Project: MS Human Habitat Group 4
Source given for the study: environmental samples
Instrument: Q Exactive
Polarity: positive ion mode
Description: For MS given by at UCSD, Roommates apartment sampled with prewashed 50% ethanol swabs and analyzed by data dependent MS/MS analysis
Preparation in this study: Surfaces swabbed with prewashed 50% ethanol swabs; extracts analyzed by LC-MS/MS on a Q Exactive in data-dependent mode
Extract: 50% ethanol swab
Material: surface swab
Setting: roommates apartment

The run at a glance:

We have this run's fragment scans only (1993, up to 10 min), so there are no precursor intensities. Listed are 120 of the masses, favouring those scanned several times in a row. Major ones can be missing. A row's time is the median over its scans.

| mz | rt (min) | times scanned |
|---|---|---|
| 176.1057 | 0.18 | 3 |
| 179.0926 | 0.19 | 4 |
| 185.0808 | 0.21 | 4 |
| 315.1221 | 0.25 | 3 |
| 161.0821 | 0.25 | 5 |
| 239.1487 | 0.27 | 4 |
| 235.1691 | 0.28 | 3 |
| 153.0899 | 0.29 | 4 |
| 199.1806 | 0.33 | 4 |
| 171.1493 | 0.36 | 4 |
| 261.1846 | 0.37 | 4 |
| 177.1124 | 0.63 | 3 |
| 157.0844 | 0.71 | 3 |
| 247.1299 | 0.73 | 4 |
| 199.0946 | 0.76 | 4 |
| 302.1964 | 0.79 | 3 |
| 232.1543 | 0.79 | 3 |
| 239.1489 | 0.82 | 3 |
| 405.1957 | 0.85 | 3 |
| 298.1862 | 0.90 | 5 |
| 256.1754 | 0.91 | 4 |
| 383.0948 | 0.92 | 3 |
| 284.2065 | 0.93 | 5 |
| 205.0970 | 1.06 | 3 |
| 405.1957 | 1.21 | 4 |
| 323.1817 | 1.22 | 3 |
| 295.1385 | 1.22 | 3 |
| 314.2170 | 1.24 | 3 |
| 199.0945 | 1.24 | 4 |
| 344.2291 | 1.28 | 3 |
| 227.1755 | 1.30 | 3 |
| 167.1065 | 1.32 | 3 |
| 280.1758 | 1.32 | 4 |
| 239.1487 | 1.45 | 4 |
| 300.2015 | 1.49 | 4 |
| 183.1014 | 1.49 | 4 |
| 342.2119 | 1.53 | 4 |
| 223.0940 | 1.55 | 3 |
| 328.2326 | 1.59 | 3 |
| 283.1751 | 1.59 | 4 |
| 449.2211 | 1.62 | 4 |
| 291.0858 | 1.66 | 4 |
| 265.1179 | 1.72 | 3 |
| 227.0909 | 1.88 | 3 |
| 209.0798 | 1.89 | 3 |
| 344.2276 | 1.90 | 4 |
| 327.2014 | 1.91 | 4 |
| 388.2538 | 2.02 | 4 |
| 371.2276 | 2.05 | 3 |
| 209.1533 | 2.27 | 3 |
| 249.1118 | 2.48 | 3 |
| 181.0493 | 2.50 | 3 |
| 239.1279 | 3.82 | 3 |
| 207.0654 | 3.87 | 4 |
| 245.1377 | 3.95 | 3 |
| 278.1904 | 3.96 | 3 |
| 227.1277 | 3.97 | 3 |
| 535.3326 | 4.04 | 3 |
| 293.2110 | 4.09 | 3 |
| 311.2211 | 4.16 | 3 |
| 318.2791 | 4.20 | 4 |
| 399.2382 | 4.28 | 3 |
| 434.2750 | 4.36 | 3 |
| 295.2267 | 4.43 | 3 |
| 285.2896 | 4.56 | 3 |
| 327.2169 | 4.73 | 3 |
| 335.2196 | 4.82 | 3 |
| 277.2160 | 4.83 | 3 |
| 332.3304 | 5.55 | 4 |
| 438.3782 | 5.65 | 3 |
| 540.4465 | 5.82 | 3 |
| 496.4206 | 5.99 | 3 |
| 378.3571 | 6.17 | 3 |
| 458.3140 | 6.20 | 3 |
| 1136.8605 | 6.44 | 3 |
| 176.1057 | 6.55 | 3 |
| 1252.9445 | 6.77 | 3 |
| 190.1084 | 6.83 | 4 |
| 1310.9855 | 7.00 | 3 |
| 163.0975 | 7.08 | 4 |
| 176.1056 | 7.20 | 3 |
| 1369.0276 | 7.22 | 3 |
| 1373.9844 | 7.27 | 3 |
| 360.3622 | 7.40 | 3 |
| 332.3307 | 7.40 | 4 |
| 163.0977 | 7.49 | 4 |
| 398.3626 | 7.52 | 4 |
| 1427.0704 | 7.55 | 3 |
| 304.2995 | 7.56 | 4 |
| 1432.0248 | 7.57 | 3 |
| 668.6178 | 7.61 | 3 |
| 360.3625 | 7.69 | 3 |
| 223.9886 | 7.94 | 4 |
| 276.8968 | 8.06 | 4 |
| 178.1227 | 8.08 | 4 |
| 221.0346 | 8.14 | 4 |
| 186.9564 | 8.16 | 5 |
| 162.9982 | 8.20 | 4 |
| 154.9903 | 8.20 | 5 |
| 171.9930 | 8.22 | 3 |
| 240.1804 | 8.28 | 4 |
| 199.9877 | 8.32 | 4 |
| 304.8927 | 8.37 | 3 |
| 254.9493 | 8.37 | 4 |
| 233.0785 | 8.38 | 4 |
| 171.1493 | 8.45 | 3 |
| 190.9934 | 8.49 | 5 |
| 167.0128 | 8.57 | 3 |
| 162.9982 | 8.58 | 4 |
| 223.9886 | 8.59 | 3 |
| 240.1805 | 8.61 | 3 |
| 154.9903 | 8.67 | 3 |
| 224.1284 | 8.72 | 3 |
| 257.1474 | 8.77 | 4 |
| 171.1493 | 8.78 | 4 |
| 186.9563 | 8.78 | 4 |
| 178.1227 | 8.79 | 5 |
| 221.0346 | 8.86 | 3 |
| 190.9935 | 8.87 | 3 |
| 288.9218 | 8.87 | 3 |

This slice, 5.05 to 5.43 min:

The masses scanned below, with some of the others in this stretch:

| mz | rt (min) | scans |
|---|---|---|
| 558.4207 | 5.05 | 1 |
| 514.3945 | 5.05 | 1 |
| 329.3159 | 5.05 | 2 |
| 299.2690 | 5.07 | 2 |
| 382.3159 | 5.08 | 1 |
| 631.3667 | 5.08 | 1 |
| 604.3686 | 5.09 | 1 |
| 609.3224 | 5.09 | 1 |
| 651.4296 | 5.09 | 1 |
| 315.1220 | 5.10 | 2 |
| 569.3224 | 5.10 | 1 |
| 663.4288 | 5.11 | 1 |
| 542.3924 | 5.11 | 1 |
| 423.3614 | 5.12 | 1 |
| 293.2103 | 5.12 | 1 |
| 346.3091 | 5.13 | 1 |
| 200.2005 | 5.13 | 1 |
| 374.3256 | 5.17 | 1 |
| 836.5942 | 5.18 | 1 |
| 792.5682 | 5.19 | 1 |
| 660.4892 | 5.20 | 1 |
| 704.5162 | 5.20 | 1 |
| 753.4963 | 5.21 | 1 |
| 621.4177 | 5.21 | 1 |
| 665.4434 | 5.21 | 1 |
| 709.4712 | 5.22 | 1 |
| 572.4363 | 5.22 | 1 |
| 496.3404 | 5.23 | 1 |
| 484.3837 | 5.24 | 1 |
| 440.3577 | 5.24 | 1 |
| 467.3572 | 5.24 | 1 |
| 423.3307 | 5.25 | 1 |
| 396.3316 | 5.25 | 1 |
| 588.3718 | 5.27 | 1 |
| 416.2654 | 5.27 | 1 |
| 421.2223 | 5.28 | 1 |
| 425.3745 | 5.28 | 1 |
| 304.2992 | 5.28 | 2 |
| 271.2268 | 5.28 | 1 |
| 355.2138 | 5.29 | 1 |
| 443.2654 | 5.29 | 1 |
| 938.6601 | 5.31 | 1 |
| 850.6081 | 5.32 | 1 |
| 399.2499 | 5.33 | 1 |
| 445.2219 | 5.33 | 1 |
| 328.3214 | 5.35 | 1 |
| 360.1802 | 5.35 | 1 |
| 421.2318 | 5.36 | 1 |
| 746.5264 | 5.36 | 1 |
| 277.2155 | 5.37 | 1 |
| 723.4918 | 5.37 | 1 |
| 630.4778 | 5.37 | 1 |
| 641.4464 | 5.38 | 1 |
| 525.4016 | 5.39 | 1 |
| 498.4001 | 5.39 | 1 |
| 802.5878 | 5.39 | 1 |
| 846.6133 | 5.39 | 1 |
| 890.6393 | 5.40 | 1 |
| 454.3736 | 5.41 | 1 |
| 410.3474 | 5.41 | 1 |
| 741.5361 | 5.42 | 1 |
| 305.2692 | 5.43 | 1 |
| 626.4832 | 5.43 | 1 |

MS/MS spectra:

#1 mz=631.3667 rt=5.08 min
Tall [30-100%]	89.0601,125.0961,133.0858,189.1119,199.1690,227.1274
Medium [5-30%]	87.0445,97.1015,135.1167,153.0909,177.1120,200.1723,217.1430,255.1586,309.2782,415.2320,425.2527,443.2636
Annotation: Best ion formula, uncertain: C32H55O12+.
Peaks:
  443.2636 = C23H39O8+
  425.2527 = C23H37O7+
  415.2320 = C21H35O8+
  309.2782 = C20H37O2+
  255.1586 = C14H23O4+
  227.1274 = C12H19O4+
  217.1430 = C11H21O4+
  199.1690 = C12H23O2+
  189.1119 = C9H17O4+
  153.0909 = C9H13O2+
  135.1167 = C10H15+
  125.0961 = C8H13O+
  97.1015 = C7H13+
  89.0601 = C4H9O2+
  87.0445 = C4H7O2+

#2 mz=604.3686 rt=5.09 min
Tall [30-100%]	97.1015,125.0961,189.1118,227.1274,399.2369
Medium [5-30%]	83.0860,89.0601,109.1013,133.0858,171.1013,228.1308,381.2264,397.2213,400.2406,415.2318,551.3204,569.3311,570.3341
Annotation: Best ion formula, uncertain: C30H54NO11+.
Peaks:
  569.3311 = C30H49O10+ (H2O + NH3 lost)
  551.3204 = C30H47O9+ (2 H2O + NH3 lost)
  415.2318 = C21H35O8+
  399.2369 = C21H35O7+
  397.2213 = C21H33O7+
  381.2264 = C21H33O6+
  227.1274 = C12H19O4+
  189.1118 = C9H17O4+
  171.1013 = C9H15O3+
  125.0961 = C8H13O+
  109.1013 = C8H13+
  97.1015 = C7H13+
  89.0601 = C4H9O2+
  83.0860 = C6H11+

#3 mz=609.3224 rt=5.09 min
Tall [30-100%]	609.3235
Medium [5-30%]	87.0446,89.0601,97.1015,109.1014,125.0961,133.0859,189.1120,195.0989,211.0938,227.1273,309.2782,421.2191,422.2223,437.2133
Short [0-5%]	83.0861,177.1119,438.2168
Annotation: Best ion formula, uncertain: C30H50NaO11+.
Peaks:
  609.3235 = C30H50NaO11+ (precursor)
  437.2133 = C21H34NaO8+
  421.2191 = C21H34NaO7+
  227.1273 = C12H19O4+
  211.0938 = C9H16NaO4+
  195.0989 = C9H16NaO3+
  189.1120 = C9H17O4+
  125.0961 = C8H13O+
  109.1014 = C8H13+
  97.1015 = C7H13+
  89.0601 = C4H9O2+
  87.0446 = C4H7O2+
  83.0861 = C6H11+

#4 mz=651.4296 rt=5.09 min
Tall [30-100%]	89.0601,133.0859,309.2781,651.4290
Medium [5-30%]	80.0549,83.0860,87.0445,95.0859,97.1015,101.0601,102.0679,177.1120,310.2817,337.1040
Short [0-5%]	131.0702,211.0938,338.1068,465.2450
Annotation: Best ion formula, uncertain: C31H64NaO12+. This ion alone may not settle the call. Estimated probability 0.69.
Peaks:
  651.4290 = C31H64NaO12+ (precursor)
  131.0702 = C6H11O3+
  101.0601 = C5H9O2+
  97.1015 = C7H13+
  95.0859 = C7H11+
  89.0601 = C4H9O2+
  87.0445 = C4H7O2+
  83.0860 = C6H11+

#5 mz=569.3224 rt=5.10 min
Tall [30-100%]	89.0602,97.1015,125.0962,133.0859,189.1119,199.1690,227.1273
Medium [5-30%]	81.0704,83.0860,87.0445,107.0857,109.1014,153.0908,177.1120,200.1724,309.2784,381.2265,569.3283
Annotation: Low-mass fragments fit 109.1014 C8H13+, 107.0857 C8H11+, 97.1015 C7H13+, 89.0602 C4H9O2+, 87.0445 C4H7O2+, 83.0860 C6H11+, 81.0704 C6H9+. Formula candidates: C30H50O8P+, score 0.27; C32H45N2O7+, score 0.17. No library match.

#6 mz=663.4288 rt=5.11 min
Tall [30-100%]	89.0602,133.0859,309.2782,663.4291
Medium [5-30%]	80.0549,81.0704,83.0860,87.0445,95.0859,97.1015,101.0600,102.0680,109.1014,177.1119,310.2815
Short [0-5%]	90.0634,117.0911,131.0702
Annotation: Low-mass fragments fit 109.1014 C8H13+, 101.0600 C5H9O2+, 97.1015 C7H13+, 95.0859 C7H11+, 89.0602 C4H9O2+, 87.0445 C4H7O2+, 83.0860 C6H11+, 81.0704 C6H9+. Formula candidates: C34H63O12+, score 0.28. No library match.

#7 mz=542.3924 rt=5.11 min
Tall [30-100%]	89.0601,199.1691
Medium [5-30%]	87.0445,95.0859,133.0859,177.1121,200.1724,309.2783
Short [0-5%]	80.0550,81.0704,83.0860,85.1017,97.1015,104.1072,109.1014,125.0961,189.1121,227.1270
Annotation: [M+NH4]+ of C26H52O10; best candidate, uncertain: CCCCCCCCCC(=O)OCCOCCOCCOCCOCCOCCOCCOCCO. Estimated probability 0.69.
Candidates for C26H52O10 [M+NH4]+, with the chance of each:
  CCCCCCCCCC(=O)OCCOCCOCCOCCOCCOCCOCCOCCO 69%
  none of these 31%
Peaks:
  199.1691 = C12H23O2+
  125.0961 = C8H13O+
  109.1014 = C8H13+
  95.0859 = C7H11+
  89.0601 = C4H9O2+
  87.0445 = C4H7O2+
  81.0704 = C6H9+

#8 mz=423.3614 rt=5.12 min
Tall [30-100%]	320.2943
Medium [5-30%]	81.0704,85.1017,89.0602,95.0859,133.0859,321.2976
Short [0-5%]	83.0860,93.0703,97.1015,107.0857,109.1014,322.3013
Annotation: Low-mass fragments fit 95.0859 C7H11+, 89.0602 C4H9O2+, 85.1017 C6H13+, 81.0704 C6H9+. No formula scored well. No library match.

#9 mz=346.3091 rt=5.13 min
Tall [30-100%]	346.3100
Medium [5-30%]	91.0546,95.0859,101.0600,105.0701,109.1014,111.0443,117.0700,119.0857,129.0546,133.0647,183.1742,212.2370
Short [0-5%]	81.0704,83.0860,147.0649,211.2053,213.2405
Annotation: Best ion formula, uncertain: C23H40NO+. This scan alone may not settle the call. Estimated probability 0.85.
Peaks:
  346.3100 = C23H40NO+ (precursor)
  212.2370 = C14H30N+
  211.2053 = C14H27O+
  183.1742 = C12H23O+
  133.0647 = C9H9O+
  119.0857 = C9H11+
  117.0700 = C9H9+
  109.1014 = C8H13+
  105.0701 = C8H9+
  95.0859 = C7H11+
  91.0546 = C7H7+
  83.0860 = C6H11+
  81.0704 = C6H9+

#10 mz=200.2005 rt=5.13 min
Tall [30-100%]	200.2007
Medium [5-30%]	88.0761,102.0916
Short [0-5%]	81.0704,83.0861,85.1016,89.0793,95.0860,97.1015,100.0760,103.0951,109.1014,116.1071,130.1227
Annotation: [M+H]+ of C12H25NO; probably Dodecanamide, CCCCCCCCCCCC(N)=O or a near isomer. Estimated probability 0.74.
Peaks:
  200.2007 = C12H26NO+ (precursor)
  130.1227 = C7H16NO+ (C5H10 lost)
  116.1071 = C6H14NO+ (C6H12 lost)
  109.1014 = C8H13+
  102.0916 = C5H12NO+ (C7H14 lost)
  100.0760 = C5H10NO+
  97.1015 = C7H13+
  95.0860 = C7H11+
  88.0761 = C4H10NO+
  85.1016 = C6H13+
  83.0861 = C6H11+
  81.0704 = C6H9+

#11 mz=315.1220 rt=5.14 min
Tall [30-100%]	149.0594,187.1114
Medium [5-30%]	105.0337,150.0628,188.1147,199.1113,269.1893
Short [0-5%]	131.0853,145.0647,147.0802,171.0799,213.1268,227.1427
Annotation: [M+H]+ of C18H18O5; best candidate, uncertain: Diethylene glycol dibenzoate, O=C(OCCOCCOC(=O)c1ccccc1)c1ccccc1. Estimated probability 0.66.
Candidates for C18H18O5 [M+H]+, with the chance of each:
  Diethylene glycol dibenzoate, O=C(OCCOCCOC(=O)c1ccccc1)c1ccccc1 66%
  none of these 34%
Peaks:
  227.1427 = C16H19O+ (C2O4 lost)
  213.1268 = C15H17O+
  199.1113 = C14H15O+
  187.1114 = C13H15O+
  149.0594 = C9H9O2+
  105.0337 = C7H5O+

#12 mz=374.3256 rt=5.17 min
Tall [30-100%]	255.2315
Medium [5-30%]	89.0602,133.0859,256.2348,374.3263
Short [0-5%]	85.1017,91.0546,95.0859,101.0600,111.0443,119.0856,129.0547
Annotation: [M]+ of C21H44NO4; probably bis(2-hydroxyethyl)-methyl-(2-tetradecanoyloxyethyl)azanium, CCCCCCCCCCCCCC(=O)OCC[N+](C)(CCO)CCO or a near isomer. Estimated probability 0.71.
Peaks:
  374.3263 = C21H44NO4+ (precursor)
  255.2315 = C16H31O2+
  119.0856 = C9H11+

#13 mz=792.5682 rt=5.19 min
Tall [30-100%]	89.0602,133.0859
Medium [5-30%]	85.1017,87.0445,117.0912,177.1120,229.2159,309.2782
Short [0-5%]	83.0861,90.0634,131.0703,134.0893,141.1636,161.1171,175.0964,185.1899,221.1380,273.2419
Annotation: Tentatively CCCCCCCCCCOCCOCCOCCOCCOCCOCCOCCOCCOCCOCCOCCOCCOCCOCCO or a related isomer (C38H78O15, [M+NH4]+). Estimated probability 0.69.
Peaks:
  309.2782 = C20H37O2+
  273.2419 = C16H33O3+
  229.2159 = C14H29O2+
  131.0703 = C6H11O3+
  117.0912 = C6H13O2+
  89.0602 = C4H9O2+
  87.0445 = C4H7O2+
  85.1017 = C6H13+

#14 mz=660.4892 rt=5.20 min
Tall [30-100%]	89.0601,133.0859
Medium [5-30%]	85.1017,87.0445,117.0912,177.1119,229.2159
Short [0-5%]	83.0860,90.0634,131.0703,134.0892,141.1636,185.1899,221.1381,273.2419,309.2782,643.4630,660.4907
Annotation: Tentatively CCCCCCCCCCOCCOCCOCCOCCOCCOCCOCCOCCOCCOCCOCCO or a related isomer (C32H66O12, [M+NH4]+). Estimated probability 0.58. Class: Organooxygen compounds.
Peaks:
  660.4907 = C32H70NO12+ (precursor)
  309.2782 = C20H37O2+
  273.2419 = C16H33O3+
  229.2159 = C14H29O2+
  117.0912 = C6H13O2+
  89.0601 = C4H9O2+
  87.0445 = C4H7O2+
  85.1017 = C6H13+

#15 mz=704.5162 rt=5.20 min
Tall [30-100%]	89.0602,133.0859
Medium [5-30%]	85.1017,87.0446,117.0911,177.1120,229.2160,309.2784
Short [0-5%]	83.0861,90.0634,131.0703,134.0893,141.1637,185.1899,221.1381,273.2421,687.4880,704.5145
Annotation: Tentatively CCCCCCCCCCOCCOCCOCCOCCOCCOCCOCCOCCOCCOCCOCCOCCO or a related isomer (C34H70O13, [M+NH4]+). Estimated probability 0.54. Class: Organooxygen compounds.
Peaks:
  704.5145 = C34H74NO13+ (precursor)
  309.2784 = C20H37O2+
  229.2160 = C14H29O2+
  221.1381 = C10H21O5+
  117.0911 = C6H13O2+
  89.0602 = C4H9O2+
  87.0446 = C4H7O2+
  85.1017 = C6H13+

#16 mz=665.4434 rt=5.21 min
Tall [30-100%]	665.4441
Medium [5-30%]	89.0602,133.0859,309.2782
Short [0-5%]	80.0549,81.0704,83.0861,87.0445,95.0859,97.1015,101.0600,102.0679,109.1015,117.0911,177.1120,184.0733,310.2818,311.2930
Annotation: Comes out with scan 14, and together they fit one molecule, C32H66O12, as [M+NH4]+ there and [M+Na]+ here. Tentatively CCCCCCCCCCOCCOCCOCCOCCOCCOCCOCCOCCOCCOCCOCCO or a related isomer (C32H66O12, [M+Na]+). Estimated probability 0.50. Class: Organooxygen compounds. This ion alone may not settle the call.
Peaks:
  665.4441 = C32H66NaO12+ (precursor)
  311.2930 = C20H39O2+
  117.0911 = C6H13O2+
  109.1015 = C8H13+
  101.0600 = C5H9O2+
  97.1015 = C7H13+
  95.0859 = C7H11+
  89.0602 = C4H9O2+
  87.0445 = C4H7O2+
  83.0861 = C6H11+
  81.0704 = C6H9+

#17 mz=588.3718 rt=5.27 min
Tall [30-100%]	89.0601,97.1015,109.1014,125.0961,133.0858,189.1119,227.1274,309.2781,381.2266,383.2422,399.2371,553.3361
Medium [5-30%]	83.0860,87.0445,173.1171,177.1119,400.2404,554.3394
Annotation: Best ion formula, uncertain: C30H54NO10+.
Peaks:
  553.3361 = C30H49O9+ (H2O + NH3 lost)
  399.2371 = C21H35O7+
  383.2422 = C21H35O6+
  381.2266 = C21H33O6+
  309.2781 = C20H37O2+
  227.1274 = C12H19O4+
  189.1119 = C9H17O4+
  173.1171 = C9H17O3+
  125.0961 = C8H13O+
  109.1014 = C8H13+
  97.1015 = C7H13+
  89.0601 = C4H9O2+
  87.0445 = C4H7O2+
  83.0860 = C6H11+

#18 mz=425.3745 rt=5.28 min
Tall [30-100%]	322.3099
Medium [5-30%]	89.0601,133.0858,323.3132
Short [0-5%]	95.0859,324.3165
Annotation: Tentatively CCCCCCCCC=CCCCCCCCC(=O)NCCC[N+](C)(C)CC(=O)[O-] or a related isomer (C25H48N2O3, [M+H]+). Estimated probability 0.63.
Peaks:
  322.3099 = C21H40NO+

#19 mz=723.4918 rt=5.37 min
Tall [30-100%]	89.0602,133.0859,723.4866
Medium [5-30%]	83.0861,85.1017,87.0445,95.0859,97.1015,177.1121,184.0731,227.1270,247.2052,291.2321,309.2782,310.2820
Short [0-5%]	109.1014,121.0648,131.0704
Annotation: Low-mass fragments fit 131.0704 C6H11O3+, 109.1014 C8H13+, 97.1015 C7H13+, 95.0859 C7H11+, 89.0602 C4H9O2+, 87.0445 C4H7O2+, 85.1017 C6H13+, 83.0861 C6H11+. No formula scored well. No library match.

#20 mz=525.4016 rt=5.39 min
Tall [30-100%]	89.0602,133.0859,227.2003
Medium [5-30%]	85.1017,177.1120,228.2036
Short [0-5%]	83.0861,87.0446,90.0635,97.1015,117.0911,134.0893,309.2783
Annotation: C27H57O9+; most likely C27H56O9 as [M+H]+. No structure assigned. Estimated probability 0.76. Class: Organooxygen compounds.
Candidates for C27H56O9 [M+H]+, with the chance of each:
  CCCCCCCCCCCOCCOCCOCCOCCOCCOCCOCCOCCO 28%
  none of these 72%
Peaks:
  227.2003 = C14H27O2+
  89.0602 = C4H9O2+
  87.0446 = C4H7O2+
  85.1017 = C6H13+

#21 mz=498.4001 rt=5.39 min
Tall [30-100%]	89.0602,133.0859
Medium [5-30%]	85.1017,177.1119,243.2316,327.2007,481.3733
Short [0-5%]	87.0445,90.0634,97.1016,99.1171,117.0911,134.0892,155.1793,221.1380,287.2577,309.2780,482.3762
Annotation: Tentatively CCCCCCCCCCCOCCOCCOCCOCCOCCOCCOCCO or a related isomer (C25H52O8, [M+NH4]+). Estimated probability 0.56. Class: Organooxygen compounds.
Peaks:
  481.3733 = C25H53O8+ (NH3 lost)
  327.2007 = C14H31O8+
  243.2316 = C15H31O2+
  117.0911 = C6H13O2+
  89.0602 = C4H9O2+
  85.1017 = C6H13+

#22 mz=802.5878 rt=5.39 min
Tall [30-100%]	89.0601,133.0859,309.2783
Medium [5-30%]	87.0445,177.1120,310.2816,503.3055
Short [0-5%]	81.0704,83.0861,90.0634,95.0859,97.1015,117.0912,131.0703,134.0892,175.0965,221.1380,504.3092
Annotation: Best ion formula, uncertain: C40H84NO14+. This ion alone may not settle the call. Estimated probability 0.67.
Peaks:
  503.3055 = C22H47O12+
  309.2783 = C20H37O2+
  221.1380 = C10H21O5+
  131.0703 = C6H11O3+
  89.0601 = C4H9O2+
  87.0445 = C4H7O2+

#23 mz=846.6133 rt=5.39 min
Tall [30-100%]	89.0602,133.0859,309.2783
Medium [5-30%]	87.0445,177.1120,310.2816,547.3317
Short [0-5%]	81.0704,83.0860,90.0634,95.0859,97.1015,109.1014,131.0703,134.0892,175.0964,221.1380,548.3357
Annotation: Best ion formula, uncertain: C42H88NO15+. This ion alone may not settle the call. Estimated probability 0.83.
Peaks:
  547.3317 = C24H51O13+
  309.2783 = C20H37O2+
  89.0602 = C4H9O2+
  87.0445 = C4H7O2+
  83.0860 = C6H11+

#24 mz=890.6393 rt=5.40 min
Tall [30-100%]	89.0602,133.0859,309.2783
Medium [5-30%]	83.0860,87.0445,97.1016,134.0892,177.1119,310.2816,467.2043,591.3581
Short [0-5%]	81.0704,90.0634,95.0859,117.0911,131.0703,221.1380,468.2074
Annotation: Best ion formula, uncertain: C44H92NO16+. This ion alone may not settle the call. Estimated probability 0.61.
Peaks:
  591.3581 = C26H55O14+
  468.2074 = C19H34NO12+
  309.2783 = C20H37O2+
  131.0703 = C6H11O3+
  97.1016 = C7H13+
  95.0859 = C7H11+
  89.0602 = C4H9O2+
  87.0445 = C4H7O2+
  83.0860 = C6H11+

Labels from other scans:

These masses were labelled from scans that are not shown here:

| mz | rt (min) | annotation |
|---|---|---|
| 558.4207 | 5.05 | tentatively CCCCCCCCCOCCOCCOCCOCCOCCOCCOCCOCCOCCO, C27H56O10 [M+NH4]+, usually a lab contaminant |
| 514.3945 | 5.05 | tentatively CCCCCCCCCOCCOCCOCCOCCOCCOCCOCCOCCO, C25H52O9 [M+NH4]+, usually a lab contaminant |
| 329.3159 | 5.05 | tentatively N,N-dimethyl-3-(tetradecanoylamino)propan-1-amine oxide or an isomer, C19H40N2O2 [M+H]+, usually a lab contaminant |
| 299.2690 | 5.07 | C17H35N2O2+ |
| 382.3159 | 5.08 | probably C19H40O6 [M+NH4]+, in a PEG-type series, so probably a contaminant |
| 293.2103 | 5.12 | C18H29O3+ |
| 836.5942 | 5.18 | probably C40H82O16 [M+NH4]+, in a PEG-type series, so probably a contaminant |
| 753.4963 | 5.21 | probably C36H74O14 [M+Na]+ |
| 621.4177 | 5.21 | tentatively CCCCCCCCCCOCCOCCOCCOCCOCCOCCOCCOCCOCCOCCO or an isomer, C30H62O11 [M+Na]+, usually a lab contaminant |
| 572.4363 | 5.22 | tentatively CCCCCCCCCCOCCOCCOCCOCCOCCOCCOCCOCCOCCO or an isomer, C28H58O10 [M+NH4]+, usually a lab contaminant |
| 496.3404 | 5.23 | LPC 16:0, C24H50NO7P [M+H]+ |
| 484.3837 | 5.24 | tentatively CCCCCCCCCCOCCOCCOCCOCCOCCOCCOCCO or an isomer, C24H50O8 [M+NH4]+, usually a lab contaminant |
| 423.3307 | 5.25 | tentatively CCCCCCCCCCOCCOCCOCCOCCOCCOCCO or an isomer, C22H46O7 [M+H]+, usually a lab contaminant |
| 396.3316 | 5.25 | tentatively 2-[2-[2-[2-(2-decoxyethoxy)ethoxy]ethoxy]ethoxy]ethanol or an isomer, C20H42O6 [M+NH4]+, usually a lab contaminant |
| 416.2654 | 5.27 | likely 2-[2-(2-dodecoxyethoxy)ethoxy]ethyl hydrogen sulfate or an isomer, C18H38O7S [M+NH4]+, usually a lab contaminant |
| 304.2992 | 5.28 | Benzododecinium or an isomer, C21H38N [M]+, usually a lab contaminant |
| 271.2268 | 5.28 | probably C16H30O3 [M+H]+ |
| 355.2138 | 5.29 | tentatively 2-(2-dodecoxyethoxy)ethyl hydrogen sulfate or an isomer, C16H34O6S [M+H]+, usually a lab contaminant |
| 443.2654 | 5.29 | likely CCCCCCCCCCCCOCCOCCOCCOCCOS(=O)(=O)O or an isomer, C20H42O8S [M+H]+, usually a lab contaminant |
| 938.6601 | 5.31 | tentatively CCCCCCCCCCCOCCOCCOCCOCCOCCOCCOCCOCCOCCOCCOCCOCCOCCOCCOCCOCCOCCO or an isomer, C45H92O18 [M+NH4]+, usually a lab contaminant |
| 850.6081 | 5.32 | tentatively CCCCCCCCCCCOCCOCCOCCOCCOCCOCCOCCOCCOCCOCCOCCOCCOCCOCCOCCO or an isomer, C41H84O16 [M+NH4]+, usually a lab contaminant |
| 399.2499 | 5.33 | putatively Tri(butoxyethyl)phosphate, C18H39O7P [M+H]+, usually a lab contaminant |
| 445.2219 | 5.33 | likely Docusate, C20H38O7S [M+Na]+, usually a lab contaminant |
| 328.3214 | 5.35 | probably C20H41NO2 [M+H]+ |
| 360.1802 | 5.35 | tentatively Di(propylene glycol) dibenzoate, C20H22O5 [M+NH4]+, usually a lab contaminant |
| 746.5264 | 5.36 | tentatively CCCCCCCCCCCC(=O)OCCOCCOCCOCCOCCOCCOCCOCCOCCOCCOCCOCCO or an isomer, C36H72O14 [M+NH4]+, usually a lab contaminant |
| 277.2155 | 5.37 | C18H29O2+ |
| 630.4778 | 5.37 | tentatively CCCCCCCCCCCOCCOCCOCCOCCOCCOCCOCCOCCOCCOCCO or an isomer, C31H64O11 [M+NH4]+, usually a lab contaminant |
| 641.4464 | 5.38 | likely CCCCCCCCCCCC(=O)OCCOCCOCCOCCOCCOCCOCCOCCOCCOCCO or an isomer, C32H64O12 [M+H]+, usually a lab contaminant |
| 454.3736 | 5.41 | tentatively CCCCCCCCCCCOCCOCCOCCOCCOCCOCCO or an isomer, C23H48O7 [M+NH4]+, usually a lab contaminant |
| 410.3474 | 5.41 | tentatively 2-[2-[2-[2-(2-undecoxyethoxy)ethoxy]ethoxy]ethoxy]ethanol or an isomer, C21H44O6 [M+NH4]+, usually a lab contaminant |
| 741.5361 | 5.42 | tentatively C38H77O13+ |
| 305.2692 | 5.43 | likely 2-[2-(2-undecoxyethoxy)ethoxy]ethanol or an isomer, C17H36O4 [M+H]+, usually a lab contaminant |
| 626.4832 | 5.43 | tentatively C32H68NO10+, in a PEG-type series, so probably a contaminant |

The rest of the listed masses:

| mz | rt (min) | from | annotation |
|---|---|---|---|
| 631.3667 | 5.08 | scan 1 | tentatively C32H55O12+ |
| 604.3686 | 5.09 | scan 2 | tentatively C30H54NO11+ |
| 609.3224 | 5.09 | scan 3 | tentatively C30H50NaO11+ |
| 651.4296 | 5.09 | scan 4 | tentatively C31H64NaO12+ |
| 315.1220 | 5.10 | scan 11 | tentatively Diethylene glycol dibenzoate, C18H18O5 [M+H]+, usually a lab contaminant |
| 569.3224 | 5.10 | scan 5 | unknown |
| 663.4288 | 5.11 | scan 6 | unknown |
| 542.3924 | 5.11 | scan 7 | tentatively CCCCCCCCCC(=O)OCCOCCOCCOCCOCCOCCOCCOCCO, C26H52O10 [M+NH4]+, usually a lab contaminant |
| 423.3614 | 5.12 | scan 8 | unknown |
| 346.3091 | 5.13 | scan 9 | tentatively C23H40NO+ |
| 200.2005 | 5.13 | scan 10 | likely Dodecanamide or an isomer, C12H25NO [M+H]+, usually a lab contaminant |
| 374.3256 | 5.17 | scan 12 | likely bis(2-hydroxyethyl)-methyl-(2-tetradecanoyloxyethyl)azanium or an isomer, C21H44NO4 [M]+, usually a lab contaminant |
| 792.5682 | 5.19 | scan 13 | tentatively CCCCCCCCCCOCCOCCOCCOCCOCCOCCOCCOCCOCCOCCOCCOCCOCCOCCO or an isomer, C38H78O15 [M+NH4]+, usually a lab contaminant |
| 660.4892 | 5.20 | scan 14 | tentatively CCCCCCCCCCOCCOCCOCCOCCOCCOCCOCCOCCOCCOCCOCCO or an isomer, C32H66O12 [M+NH4]+, usually a lab contaminant |
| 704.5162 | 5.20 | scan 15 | tentatively CCCCCCCCCCOCCOCCOCCOCCOCCOCCOCCOCCOCCOCCOCCOCCO or an isomer, C34H70O13 [M+NH4]+, usually a lab contaminant |
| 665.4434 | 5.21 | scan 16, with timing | probably [M+Na]+ of the molecule that gives 660.4892 (tentatively CCCCCCCCCCOCCOCCOCCOCCOCCOCCOCCOCCOCCOCCOCCO or an isomer), usually a lab contaminant |
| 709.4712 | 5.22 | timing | probably [M+Na]+ of the molecule that gives 704.5162 (C34H70O13), usually a lab contaminant |
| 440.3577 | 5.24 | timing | probably [M+NH4]+ of the molecule that gives 423.3307 (tentatively CCCCCCCCCCOCCOCCOCCOCCOCCOCCO or an isomer), usually a lab contaminant |
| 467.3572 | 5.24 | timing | probably [M+H]+ of the molecule that gives 484.3837 (tentatively CCCCCCCCCCOCCOCCOCCOCCOCCOCCOCCO or an isomer), usually a lab contaminant |
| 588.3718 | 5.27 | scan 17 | tentatively C30H54NO10+ |
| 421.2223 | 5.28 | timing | probably [M+Na]+ of the molecule that gives 416.2654 (C18H38O7S), usually a lab contaminant |
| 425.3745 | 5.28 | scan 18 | tentatively CCCCCCCCC=CCCCCCCCC(=O)NCCC[N+](C)(C)CC(=O)[O-] or an isomer, C25H48N2O3 [M+H]+, usually a lab contaminant |
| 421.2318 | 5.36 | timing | probably [M+Na]+ of the molecule that gives 399.2499 (putatively Tri(butoxyethyl)phosphate), usually a lab contaminant |
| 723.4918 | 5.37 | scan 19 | unknown |
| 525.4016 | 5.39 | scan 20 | probably C27H56O9 [M+H]+, in a PEG-type series, so probably a contaminant |
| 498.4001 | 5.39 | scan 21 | tentatively CCCCCCCCCCCOCCOCCOCCOCCOCCOCCOCCO or an isomer, C25H52O8 [M+NH4]+, usually a lab contaminant |
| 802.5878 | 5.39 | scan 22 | tentatively C40H84NO14+, in a PEG-type series, so probably a contaminant |
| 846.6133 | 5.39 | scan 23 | tentatively C42H88NO15+, in a PEG-type series, so probably a contaminant |
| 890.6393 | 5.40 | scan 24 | tentatively C44H92NO16+, in a PEG-type series, so probably a contaminant |

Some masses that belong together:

- At 5.20 min, 2 masses probably come from one molecule, tentatively CCCCCCCCCCOCCOCCOCCOCCOCCOCCOCCOCCOCCOCCOCCO or an isomer (C32H66O12), usually a lab contaminant: 660.4892 [M+NH4]+ and 665.4434 [M+Na]+.
- At 5.20 min, 2 masses probably come from one molecule, tentatively CCCCCCCCCCOCCOCCOCCOCCOCCOCCOCCOCCOCCOCCOCCOCCO or an isomer (C34H70O13), usually a lab contaminant: 704.5162 [M+NH4]+ and 709.4712 [M+Na]+.
- At 5.24 min, 2 masses probably come from one molecule, tentatively CCCCCCCCCCOCCOCCOCCOCCOCCOCCOCCO or an isomer (C24H50O8), usually a lab contaminant: 484.3837 [M+NH4]+ and 467.3572 [M+H]+.
- At 5.25 min, 2 masses probably come from one molecule, tentatively CCCCCCCCCCOCCOCCOCCOCCOCCOCCO or an isomer (C22H46O7), usually a lab contaminant: 423.3307 [M+H]+ and 440.3577 [M+NH4]+.
- At 5.27 min, 2 masses probably come from one molecule, likely 2-[2-(2-dodecoxyethoxy)ethoxy]ethyl hydrogen sulfate or an isomer (C18H38O7S), usually a lab contaminant: 416.2654 [M+NH4]+ and 421.2223 [M+Na]+.
- At 5.33 min, 2 masses probably come from one molecule, putatively Tri(butoxyethyl)phosphate (C18H39O7P), usually a lab contaminant: 399.2499 [M+H]+ and 421.2318 [M+Na]+.